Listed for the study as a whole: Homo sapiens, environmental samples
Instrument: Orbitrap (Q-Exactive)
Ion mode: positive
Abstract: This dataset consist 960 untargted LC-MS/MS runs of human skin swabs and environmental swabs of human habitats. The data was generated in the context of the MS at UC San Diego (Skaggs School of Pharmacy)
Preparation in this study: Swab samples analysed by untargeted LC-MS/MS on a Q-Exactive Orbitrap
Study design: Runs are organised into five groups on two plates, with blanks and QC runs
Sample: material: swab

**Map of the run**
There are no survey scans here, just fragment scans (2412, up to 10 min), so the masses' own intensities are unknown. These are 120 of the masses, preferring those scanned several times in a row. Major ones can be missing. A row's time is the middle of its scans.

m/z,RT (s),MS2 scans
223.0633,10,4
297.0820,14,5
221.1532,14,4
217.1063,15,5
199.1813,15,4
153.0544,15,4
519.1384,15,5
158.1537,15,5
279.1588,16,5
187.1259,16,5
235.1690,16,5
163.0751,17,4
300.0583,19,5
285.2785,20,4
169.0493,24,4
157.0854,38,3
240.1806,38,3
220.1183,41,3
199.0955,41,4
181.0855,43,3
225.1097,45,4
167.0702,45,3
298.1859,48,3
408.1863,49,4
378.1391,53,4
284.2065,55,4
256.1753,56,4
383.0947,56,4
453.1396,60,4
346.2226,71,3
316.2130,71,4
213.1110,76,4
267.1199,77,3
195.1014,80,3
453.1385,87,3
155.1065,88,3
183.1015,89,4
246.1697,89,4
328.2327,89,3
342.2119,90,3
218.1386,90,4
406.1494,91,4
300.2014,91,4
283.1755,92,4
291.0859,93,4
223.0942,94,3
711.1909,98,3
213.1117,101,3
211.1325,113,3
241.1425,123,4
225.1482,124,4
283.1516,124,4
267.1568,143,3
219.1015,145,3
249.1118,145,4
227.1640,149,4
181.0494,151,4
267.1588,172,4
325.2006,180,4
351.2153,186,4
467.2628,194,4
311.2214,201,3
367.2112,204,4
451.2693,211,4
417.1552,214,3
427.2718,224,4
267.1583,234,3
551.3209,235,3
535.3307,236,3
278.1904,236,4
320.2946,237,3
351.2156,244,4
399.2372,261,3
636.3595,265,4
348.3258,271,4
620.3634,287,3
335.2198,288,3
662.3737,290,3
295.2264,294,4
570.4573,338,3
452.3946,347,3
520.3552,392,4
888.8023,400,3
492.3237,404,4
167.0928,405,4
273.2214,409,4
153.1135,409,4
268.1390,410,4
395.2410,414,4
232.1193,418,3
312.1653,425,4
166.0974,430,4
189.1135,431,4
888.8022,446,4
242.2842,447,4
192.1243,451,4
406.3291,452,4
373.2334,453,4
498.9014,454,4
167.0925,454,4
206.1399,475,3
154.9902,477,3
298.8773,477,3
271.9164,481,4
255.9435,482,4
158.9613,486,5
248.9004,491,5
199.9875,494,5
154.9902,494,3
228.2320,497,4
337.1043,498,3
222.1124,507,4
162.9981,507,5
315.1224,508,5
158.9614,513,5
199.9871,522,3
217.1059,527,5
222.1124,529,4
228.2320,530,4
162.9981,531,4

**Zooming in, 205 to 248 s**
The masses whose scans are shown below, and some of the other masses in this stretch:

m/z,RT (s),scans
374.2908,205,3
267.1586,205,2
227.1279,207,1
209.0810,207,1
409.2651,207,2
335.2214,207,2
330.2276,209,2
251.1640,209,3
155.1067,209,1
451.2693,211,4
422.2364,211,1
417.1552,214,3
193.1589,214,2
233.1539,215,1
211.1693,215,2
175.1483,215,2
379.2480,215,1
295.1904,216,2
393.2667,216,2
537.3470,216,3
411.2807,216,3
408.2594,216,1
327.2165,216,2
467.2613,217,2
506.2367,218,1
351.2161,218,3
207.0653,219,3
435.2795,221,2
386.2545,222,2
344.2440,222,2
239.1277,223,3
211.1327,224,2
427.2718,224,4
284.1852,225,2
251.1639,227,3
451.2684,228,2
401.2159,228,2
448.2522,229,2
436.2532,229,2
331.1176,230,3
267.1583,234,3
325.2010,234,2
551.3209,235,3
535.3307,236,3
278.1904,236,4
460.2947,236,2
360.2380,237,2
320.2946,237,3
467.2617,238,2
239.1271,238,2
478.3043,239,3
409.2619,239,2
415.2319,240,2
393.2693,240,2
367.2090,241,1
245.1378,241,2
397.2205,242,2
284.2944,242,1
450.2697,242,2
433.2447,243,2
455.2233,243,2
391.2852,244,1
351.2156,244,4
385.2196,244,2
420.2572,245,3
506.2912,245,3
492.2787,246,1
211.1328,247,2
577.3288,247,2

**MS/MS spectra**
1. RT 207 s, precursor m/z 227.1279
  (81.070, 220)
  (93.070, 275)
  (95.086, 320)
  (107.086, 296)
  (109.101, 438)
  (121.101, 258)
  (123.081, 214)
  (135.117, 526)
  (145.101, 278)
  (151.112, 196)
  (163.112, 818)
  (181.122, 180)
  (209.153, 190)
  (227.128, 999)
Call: The ion is C12H19O4+.
Fragment ions: 81.070 C6H9+ (loss of C6H10O4); 93.070 C7H9+ (loss of C5H10O4); 95.086 C7H11+ (loss of C5H8O4); 107.086 C8H11+ (loss of C4H8O4); 109.101 C8H13+ (loss of C4H6O4); 121.101 C9H13+ (loss of C3H6O4); 135.117 C10H15+ (loss of C2H4O4); 145.101 C11H13+; 151.112 C10H15O+ (loss of C2H4O3); 163.112 C11H15O+ (loss of CH2O2 + H2O); 181.122 C11H17O2+ (loss of CH2O2); 227.128 precursor

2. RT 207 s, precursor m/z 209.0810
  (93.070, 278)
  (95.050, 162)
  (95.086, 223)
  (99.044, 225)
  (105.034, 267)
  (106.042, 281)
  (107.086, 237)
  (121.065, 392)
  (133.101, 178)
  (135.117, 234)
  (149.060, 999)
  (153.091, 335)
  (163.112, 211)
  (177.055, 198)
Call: The ion is C11H13O4+.
Fragment ions: 93.070 C7H9+ (loss of C4H4O4); 95.050 C6H7O+ (loss of C5H6O3); 95.086 C7H11+ (loss of C4H2O4); 99.044 C5H7O2+ (loss of C6H6O2); 105.034 C7H5O+ (loss of C4H8O3); 106.042 C7H6O+•; 107.086 C8H11+ (loss of C3H2O4); 121.065 C8H9O+ (loss of C3H4O3); 149.060 C9H9O2+ (loss of C2H4O2); 153.091 C9H13O2+ (loss of C2O2); 177.055 C10H9O3+ (loss of CH4O)

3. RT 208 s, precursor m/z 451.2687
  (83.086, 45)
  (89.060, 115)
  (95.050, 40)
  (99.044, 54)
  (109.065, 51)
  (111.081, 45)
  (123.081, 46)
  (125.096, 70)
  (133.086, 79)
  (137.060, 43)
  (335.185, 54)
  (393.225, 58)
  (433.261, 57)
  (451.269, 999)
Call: Formula C25H38O7 ([M+H]+), rings plus double bonds: 7. No structure assigned.
Fragment ions: 83.086 C6H11+; 95.050 C6H7O+; 99.044 C5H7O2+; 109.065 C7H9O+; 111.081 C7H11O+; 137.060 C8H9O2+; 335.185 C19H27O5+ (loss of C6H12O2); 433.261 C25H37O6+ (loss of H2O); 451.269 precursor

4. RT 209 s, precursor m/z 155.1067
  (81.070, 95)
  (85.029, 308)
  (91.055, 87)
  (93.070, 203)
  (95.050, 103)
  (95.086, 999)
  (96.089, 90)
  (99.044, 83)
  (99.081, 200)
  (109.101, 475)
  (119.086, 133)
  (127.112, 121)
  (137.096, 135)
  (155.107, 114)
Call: The ion is C9H15O2+.
Fragment ions: 81.070 C6H9+ (loss of C3H6O2); 85.029 C4H5O2+ (loss of C5H10); 91.055 C7H7+; 93.070 C7H9+ (loss of C2H6O2); 95.050 C6H7O+ (loss of C3H8O); 95.086 C7H11+ (loss of C2H4O2); 99.044 C5H7O2+ (loss of C4H8); 99.081 C6H11O+ (loss of C3H4O); 109.101 C8H13+ (loss of CH2O2); 119.086 C9H11+ (loss of 2 H2O); 127.112 C8H15O+ (loss of CO); 137.096 C9H13O+ (loss of H2O); 155.107 precursor

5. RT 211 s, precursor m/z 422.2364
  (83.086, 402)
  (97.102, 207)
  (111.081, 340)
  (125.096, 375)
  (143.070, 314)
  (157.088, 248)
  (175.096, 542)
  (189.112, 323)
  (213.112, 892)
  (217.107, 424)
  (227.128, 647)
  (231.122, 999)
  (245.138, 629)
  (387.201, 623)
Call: The ion is C19H36NO9+. Class: Glycerolipids.
Fragment ions: 83.086 C6H11+; 97.102 C7H13+; 111.081 C7H11O+; 143.070 C7H11O3+; 157.088 C11H11N+•; 175.096 C8H15O4+; 189.112 C9H17O4+; 213.112 C11H17O4+; 217.107 C10H17O5+; 227.128 C12H19O4+ (loss of C7H17NO5); 231.122 C11H19O5+ (loss of C8H17NO4); 245.138 C12H21O5+ (loss of C7H15NO4); 387.201 C19H31O8+ (loss of H2O + NH3)

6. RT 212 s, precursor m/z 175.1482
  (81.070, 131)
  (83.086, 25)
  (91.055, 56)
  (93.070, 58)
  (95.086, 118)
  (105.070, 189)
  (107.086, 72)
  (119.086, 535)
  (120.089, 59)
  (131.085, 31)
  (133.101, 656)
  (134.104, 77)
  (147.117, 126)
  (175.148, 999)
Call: The ion is C13H19+.
Fragment ions: 81.070 C6H9+ (loss of C7H10); 91.055 C7H7+ (loss of C6H12); 93.070 C7H9+ (loss of C6H10); 95.086 C7H11+ (loss of C6H8); 105.070 C8H9+ (loss of C5H10); 107.086 C8H11+ (loss of C5H8); 119.086 C9H11+ (loss of C4H8); 131.085 C10H11+ (loss of C3H8); 133.101 C10H13+ (loss of C3H6); 147.117 C11H15+ (loss of C2H4); 175.148 precursor

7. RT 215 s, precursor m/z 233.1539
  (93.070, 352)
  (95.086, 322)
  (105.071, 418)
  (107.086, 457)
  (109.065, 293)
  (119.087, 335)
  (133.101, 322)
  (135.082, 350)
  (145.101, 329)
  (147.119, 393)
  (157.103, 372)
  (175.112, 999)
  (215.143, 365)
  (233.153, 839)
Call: The ion is C15H21O2+.
Fragment ions: 93.070 C7H9+ (loss of C8H12O2); 95.086 C7H11+ (loss of C8H10O2); 107.086 C8H11+ (loss of C7H10O2); 109.065 C7H9O+ (loss of C8H12O); 133.101 C10H13+ (loss of C5H8O2); 145.101 C11H13+ (loss of C4H8O2); 175.112 C12H15O+ (loss of C3H6O); 215.143 C15H19O+ (loss of H2O); 233.153 precursor

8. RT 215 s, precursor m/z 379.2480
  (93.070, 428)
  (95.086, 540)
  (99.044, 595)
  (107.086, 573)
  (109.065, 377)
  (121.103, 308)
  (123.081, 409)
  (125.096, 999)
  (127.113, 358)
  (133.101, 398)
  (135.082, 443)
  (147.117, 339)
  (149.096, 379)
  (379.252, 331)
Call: C22H35O5+; most likely C22H34O5 as [M+H]+. No structure assigned.
Fragment ions: 93.070 C7H9+; 95.086 C7H11+; 99.044 C5H7O2+; 107.086 C8H11+; 109.065 C7H9O+; 133.101 C10H13+; 147.117 C11H15+; 149.096 C10H13O+; 379.252 precursor

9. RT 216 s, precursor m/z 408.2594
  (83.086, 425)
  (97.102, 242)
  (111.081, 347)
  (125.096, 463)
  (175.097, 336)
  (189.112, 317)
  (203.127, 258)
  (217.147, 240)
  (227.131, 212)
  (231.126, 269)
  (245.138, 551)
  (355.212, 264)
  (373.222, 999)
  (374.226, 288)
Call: The ion is C19H38NO8+.
Fragment ions: 83.086 C6H11+; 97.102 C7H13+; 111.081 C7H11O+; 175.097 C8H15O4+; 189.112 C9H17O4+; 203.127 C10H19O4+; 217.147 C14H19NO+•; 245.138 C12H21O5+ (loss of C7H17NO3); 355.212 C19H31O6+ (loss of 2 H2O + NH3); 373.222 C19H33O7+ (loss of H2O + NH3)

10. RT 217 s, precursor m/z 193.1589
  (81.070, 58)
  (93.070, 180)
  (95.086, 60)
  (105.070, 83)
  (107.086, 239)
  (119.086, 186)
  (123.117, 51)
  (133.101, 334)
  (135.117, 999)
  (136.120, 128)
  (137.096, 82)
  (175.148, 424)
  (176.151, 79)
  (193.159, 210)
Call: C13H21O+; most likely C13H20O as [M+H]+. No structure assigned.
Chance of each structure for C13H20O [M+H]+: 10% Ionone, CC(=O)C=CC1C(C)=CCCC1(C)C; 5% 1-(3-methyl-6-prop-1-en-2-ylcyclohex-2-en-1-yl)propan-2-one, C=C(C)C1CCC(C)=CC1CC(C)=O; 4% pseudoionone, CC(=O)C=CC=C(C)CCC=C(C)C; 81% something else
Fragment ions: 81.070 C6H9+ (loss of C7H12O); 93.070 C7H9+ (loss of C6H12O); 95.086 C7H11+ (loss of C6H10O); 105.070 C8H9+ (loss of C5H12O); 107.086 C8H11+ (loss of C5H10O); 119.086 C9H11+ (loss of C4H10O); 123.117 C9H15+ (loss of C4H6O); 133.101 C10H13+ (loss of C3H8O); 135.117 C10H15+ (loss of C3H6O); 137.096 C9H13O+ (loss of C4H8); 175.148 C13H19+ (loss of H2O); 193.159 precursor

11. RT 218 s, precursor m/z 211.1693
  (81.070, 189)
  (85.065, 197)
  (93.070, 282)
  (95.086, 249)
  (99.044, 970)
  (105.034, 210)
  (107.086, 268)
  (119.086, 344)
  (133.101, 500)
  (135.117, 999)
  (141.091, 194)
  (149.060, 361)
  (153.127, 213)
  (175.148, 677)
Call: C13H23O2+; most likely C13H22O2 as [M+H]+. No structure assigned.
Fragment ions: 81.070 C6H9+ (loss of C7H14O2); 85.065 C5H9O+ (loss of C8H14O); 93.070 C7H9+ (loss of C6H14O2); 95.086 C7H11+ (loss of C6H12O2); 99.044 C5H7O2+ (loss of C8H16); 107.086 C8H11+ (loss of C5H12O2); 133.101 C10H13+; 135.117 C10H15+ (loss of C3H8O2); 141.091 C8H13O2+ (loss of C5H10); 153.127 C10H17O+ (loss of C3H6O); 175.148 C13H19+ (loss of 2 H2O)

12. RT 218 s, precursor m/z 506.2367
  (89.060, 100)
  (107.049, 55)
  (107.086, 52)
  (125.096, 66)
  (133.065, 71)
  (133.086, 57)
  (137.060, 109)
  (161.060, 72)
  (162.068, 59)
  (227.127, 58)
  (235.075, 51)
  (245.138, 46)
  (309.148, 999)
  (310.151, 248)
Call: C26H36NO9+; most likely C26H32O9 as [M+NH4]+. No structure assigned.
Fragment ions: 89.060 C4H9O2+; 107.049 C7H7O+; 107.086 C8H11+; 133.065 C9H9O+; 133.086 C6H13O3+; 137.060 C8H9O2+; 161.060 C10H9O2+; 227.127 C12H19O4+; 235.075 C16H11O2+; 245.138 C12H21O5+; 309.148 C20H21O3+ (loss of C6H15NO6)

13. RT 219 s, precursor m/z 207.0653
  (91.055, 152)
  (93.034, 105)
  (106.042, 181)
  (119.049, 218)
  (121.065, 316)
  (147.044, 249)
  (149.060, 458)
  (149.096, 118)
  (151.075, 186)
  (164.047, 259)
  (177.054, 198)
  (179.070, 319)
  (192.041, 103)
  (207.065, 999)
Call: The ion is C11H11O4+.
Fragment ions: 91.055 C7H7+ (loss of C4H4O4); 93.034 C6H5O+ (loss of C5H6O3); 106.042 C7H6O+•; 119.049 C8H7O+ (loss of C3H4O3); 121.065 C8H9O+ (loss of C3H2O3); 147.044 C9H7O2+ (loss of C2H4O2); 149.060 C9H9O2+ (loss of C2H2O2); 151.075 C9H11O2+ (loss of C2O2); 164.047 C9H8O3+•; 177.054 C10H9O3+ (loss of CH2O); 179.070 C10H11O3+ (loss of CO); 192.041 C10H8O4+•; 207.065 precursor

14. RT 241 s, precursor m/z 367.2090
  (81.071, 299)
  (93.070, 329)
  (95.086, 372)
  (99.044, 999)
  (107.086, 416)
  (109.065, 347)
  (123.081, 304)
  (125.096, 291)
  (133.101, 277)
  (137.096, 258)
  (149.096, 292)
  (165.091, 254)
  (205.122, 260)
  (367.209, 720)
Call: Low-mass fragments fit 149.096 C10H13O+, 137.096 C9H13O+, 133.101 C10H13+, 109.065 C7H9O+, 107.086 C8H11+, 99.044 C5H7O2+, 95.086 C7H11+, 93.070 C7H9+, 81.071 C6H9+. No confident formula. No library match.

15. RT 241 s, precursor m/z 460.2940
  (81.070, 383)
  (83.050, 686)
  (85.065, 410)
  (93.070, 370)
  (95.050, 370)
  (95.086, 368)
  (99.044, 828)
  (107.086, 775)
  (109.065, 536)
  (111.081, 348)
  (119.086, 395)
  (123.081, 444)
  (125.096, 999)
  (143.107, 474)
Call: Low-mass fragments fit 143.107 C8H15O2+, 119.086 C9H11+, 111.081 C7H11O+, 109.065 C7H9O+, 107.086 C8H11+, 99.044 C5H7O2+, 95.086 C7H11+, 95.050 C6H7O+, 93.070 C7H9+, 85.065 C5H9O+, 83.050 C5H7O+, 81.070 C6H9+. No confident formula. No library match.

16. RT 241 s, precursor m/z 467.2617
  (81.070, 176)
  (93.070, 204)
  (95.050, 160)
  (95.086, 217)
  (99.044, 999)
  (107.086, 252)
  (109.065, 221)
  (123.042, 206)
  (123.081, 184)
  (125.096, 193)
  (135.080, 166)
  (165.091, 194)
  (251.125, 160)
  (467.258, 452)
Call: Tentative composition C23H40NaO8+. Another ion of the same compound would help confirm this.
Fragment ions: 81.070 C6H9+; 93.070 C7H9+; 95.050 C6H7O+; 95.086 C7H11+; 99.044 C5H7O2+; 107.086 C8H11+; 109.065 C7H9O+; 123.042 C5H8NaO2+; 165.091 C10H13O2+; 251.125 C12H20NaO4+; 467.258 precursor

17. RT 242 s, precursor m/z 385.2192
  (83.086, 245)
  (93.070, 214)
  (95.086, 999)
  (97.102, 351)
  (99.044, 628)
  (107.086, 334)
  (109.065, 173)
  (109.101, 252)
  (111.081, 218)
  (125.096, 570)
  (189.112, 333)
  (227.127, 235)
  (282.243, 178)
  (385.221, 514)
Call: Low-mass fragments fit 111.081 C7H11O+, 109.101 C8H13+, 109.065 C7H9O+, 107.086 C8H11+, 99.044 C5H7O2+, 97.102 C7H13+, 95.086 C7H11+, 93.070 C7H9+, 83.086 C6H11+. Tentative formulas, best first: C18H34NaO7+ 0.15. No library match.

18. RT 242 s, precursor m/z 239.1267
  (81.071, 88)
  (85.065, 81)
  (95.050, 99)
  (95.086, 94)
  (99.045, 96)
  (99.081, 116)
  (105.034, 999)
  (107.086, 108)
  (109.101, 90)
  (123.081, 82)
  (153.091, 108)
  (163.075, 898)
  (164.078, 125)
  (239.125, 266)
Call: Tentative composition C13H19O4+. Class: Benzene and substituted derivatives.
Fragment ions: 81.071 C6H9+ (loss of C7H10O4); 85.065 C5H9O+ (loss of C8H10O3); 95.050 C6H7O+ (loss of C7H12O3); 95.086 C7H11+ (loss of C6H8O4); 99.045 C5H7O2+ (loss of C8H12O2); 99.081 C6H11O+ (loss of C7H8O3); 105.034 C7H5O+ (loss of C6H14O3); 107.086 C8H11+ (loss of C5H8O4); 109.101 C8H13+ (loss of C5H6O4); 153.091 C9H13O2+ (loss of C4H6O2); 163.075 C10H11O2+ (loss of C3H8O2); 239.125 precursor

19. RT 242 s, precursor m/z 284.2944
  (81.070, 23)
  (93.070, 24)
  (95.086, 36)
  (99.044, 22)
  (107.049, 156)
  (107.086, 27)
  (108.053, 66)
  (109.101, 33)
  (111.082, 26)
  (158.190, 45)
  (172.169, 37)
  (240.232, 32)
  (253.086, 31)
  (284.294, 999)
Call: C18H38NO+; most likely C18H38NO as [M]+. No structure assigned.

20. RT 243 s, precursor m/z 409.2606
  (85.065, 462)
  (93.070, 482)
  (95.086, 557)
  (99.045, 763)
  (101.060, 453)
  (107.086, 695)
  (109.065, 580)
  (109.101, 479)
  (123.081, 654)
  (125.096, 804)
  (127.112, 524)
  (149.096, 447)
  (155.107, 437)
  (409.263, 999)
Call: Low-mass fragments fit 155.107 C9H15O2+, 149.096 C10H13O+, 127.112 C8H15O+, 109.101 C8H13+, 109.065 C7H9O+, 107.086 C8H11+, 101.060 C5H9O2+, 99.045 C5H7O2+, 95.086 C7H11+, 93.070 C7H9+, 85.065 C5H9O+. Tentative formulas, best first: C20H41O6S+ 0.27. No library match.

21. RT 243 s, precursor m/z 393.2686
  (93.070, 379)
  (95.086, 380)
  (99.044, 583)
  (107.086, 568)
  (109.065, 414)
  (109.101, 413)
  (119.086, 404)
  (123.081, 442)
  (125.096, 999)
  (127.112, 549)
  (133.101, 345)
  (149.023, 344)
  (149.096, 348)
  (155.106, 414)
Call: Low-mass fragments fit 149.096 C10H13O+, 133.101 C10H13+, 127.112 C8H15O+, 119.086 C9H11+, 109.101 C8H13+, 109.065 C7H9O+, 107.086 C8H11+, 99.044 C5H7O2+, 95.086 C7H11+, 93.070 C7H9+. No confident formula. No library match.

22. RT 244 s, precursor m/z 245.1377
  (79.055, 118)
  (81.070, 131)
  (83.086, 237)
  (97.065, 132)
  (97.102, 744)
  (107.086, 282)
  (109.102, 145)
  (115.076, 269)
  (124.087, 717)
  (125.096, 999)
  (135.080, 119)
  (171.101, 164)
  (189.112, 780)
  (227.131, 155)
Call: Precursor loses C6H10O5 to 83.086. Tentative formulas, best first: C12H21O5+ 0.89. Top candidate: [M+H]+ of C12H20O5. Under C12H21O5+: fragments: 189.112 C9H17O4+, 171.101 C9H15O3+, 115.076 C6H11O2+, 109.102 C8H13+, 107.086 C8H11+, 97.102 C7H13+, 97.065 C6H9O+, 83.086 C6H11+, 81.070 C6H9+, 79.055 C6H7+. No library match. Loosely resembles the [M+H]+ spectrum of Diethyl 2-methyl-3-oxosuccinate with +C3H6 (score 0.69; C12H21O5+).

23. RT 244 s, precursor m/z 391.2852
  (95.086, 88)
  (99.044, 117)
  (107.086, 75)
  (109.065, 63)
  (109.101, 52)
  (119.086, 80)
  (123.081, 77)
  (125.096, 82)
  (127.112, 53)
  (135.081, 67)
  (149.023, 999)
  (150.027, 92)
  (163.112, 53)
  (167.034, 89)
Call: Tentative composition C24H39O4+. Class: Benzene and substituted derivatives.
Fragment ions: 95.086 C7H11+; 99.044 C5H7O2+; 107.086 C8H11+; 109.065 C7H9O+; 109.101 C8H13+; 119.086 C9H11+; 127.112 C8H15O+; 149.023 C8H5O3+; 163.112 C11H15O+; 167.034 C8H7O4+

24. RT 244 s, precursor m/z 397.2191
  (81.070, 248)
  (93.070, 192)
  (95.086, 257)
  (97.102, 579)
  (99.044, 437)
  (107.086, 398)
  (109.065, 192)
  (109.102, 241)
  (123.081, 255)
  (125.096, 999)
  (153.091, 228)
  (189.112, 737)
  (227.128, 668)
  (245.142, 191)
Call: Low-mass fragments fit 109.102 C8H13+, 109.065 C7H9O+, 107.086 C8H11+, 99.044 C5H7O2+, 97.102 C7H13+, 95.086 C7H11+, 93.070 C7H9+, 81.070 C6H9+. Tentative formulas, best first: C19H34NaO7+ 0.25. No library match.

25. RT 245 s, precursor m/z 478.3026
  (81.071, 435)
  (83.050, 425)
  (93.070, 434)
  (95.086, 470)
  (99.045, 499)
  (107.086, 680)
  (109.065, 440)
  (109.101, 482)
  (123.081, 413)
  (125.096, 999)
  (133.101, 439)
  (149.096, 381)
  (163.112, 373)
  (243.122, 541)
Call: Tentative composition C23H44NO9+.
Fragment ions: 81.071 C6H9+; 83.050 C5H7O+; 93.070 C7H9+; 95.086 C7H11+; 99.045 C5H7O2+; 107.086 C8H11+; 109.065 C7H9O+; 109.101 C8H13+; 133.101 C10H13+; 149.096 C10H13O+; 163.112 C11H15O+; 243.122 C12H19O5+

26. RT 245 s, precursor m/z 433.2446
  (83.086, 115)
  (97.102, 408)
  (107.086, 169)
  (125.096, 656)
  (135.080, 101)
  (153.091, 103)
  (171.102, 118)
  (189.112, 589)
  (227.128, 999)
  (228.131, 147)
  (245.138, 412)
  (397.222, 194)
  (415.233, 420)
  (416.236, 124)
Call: Probably not a sample metabolite as such: magnesium adduct ion, MgC18H39N3O5S+.

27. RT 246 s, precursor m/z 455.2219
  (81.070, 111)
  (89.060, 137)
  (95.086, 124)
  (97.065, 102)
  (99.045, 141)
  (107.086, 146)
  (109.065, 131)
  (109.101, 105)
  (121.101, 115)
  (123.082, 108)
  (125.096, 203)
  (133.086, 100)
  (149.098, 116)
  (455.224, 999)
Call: Low-mass fragments fit 133.086 C6H13O3+, 121.101 C9H13+, 109.101 C8H13+, 109.065 C7H9O+, 107.086 C8H11+, 99.045 C5H7O2+, 97.065 C6H9O+, 95.086 C7H11+, 89.060 C4H9O2+, 81.070 C6H9+. No confident formula. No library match.

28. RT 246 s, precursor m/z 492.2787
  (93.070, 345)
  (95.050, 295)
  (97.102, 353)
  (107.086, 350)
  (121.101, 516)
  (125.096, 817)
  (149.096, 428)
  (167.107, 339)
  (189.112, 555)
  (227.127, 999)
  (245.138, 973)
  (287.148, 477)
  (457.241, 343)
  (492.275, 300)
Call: Tentative composition C23H42NO10+. This scan alone may not settle the call.
Fragment ions: 93.070 C7H9+; 95.050 C6H7O+; 97.102 C7H13+; 107.086 C8H11+; 121.101 C9H13+; 149.096 C10H13O+; 167.107 C10H15O2+; 189.112 C9H17O4+; 227.127 C12H19O4+; 245.138 C12H21O5+; 287.148 C14H23O6+; 492.275 precursor

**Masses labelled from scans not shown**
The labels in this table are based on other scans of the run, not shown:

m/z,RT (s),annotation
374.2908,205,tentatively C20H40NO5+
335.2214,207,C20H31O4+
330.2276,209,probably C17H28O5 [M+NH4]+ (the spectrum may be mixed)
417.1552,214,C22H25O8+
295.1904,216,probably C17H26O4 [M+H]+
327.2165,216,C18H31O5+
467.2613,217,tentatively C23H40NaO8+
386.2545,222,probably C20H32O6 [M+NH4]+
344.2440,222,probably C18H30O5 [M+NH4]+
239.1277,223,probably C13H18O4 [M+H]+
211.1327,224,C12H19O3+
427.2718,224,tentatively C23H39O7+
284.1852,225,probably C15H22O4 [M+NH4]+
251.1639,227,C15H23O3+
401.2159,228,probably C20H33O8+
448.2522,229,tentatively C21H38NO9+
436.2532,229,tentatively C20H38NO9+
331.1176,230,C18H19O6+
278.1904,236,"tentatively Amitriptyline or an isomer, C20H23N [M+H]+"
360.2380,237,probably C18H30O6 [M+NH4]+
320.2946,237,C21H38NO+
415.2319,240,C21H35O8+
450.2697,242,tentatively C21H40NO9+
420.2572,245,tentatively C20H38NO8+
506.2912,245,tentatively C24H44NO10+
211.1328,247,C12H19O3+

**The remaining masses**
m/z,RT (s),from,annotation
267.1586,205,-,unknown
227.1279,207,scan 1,C12H19O4+
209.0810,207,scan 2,C11H13O4+
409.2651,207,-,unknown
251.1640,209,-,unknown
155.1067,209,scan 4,C9H15O2+
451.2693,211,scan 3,probably C25H38O7 [M+H]+
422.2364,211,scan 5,C19H36NO9+
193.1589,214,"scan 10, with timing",probably [M+H-H2O]+ of the molecule that gives 211.1693 (C13H22O2)
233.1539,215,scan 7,C15H21O2+
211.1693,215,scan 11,probably C13H22O2 [M+H]+
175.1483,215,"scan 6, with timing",probably [M+H-2H2O]+ of the molecule that gives 211.1693 (C13H22O2)
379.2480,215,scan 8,probably C22H34O5 [M+H]+
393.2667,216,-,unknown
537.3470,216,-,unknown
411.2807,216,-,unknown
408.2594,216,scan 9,C19H38NO8+
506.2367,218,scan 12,probably C26H32O9 [M+NH4]+
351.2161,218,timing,probably [M+H-H2O]+ of the molecule that gives 386.2545 (C20H32O6)
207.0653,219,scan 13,C11H11O4+
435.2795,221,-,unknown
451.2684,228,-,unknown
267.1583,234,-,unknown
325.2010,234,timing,probably [M+H-H2O]+ of the molecule that gives 360.2380 (C18H30O6)
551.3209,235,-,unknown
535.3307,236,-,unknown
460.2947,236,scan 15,unknown
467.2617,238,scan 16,tentatively C23H40NaO8+
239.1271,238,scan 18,tentatively C13H19O4+
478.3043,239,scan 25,tentatively C23H44NO9+
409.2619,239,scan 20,unknown
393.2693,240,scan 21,unknown
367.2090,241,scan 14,unknown
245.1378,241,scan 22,unknown
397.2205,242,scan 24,unknown
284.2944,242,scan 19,probably C18H38NO [M]+
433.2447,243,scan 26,probably a magnesium adduct ion
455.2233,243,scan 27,unknown
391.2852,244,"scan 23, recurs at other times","tentatively C24H39O4+ (perhaps background, or a peak's tail)"
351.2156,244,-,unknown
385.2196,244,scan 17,unknown
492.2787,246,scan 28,tentatively C23H42NO10+
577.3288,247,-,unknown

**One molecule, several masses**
- At 215 s, 3 masses probably come from one molecule, C13H22O2: 211.1693 [M+H]+, 193.1589 [M+H-H2O]+ and 175.1483 [M+H-2H2O]+.
- At 222 s, 2 masses probably come from one molecule, C20H32O6: 386.2545 [M+NH4]+ and 351.2161 [M+H-H2O]+.
- At 237 s, 2 masses probably come from one molecule, C18H30O6: 360.2380 [M+NH4]+ and 325.2010 [M+H-H2O]+.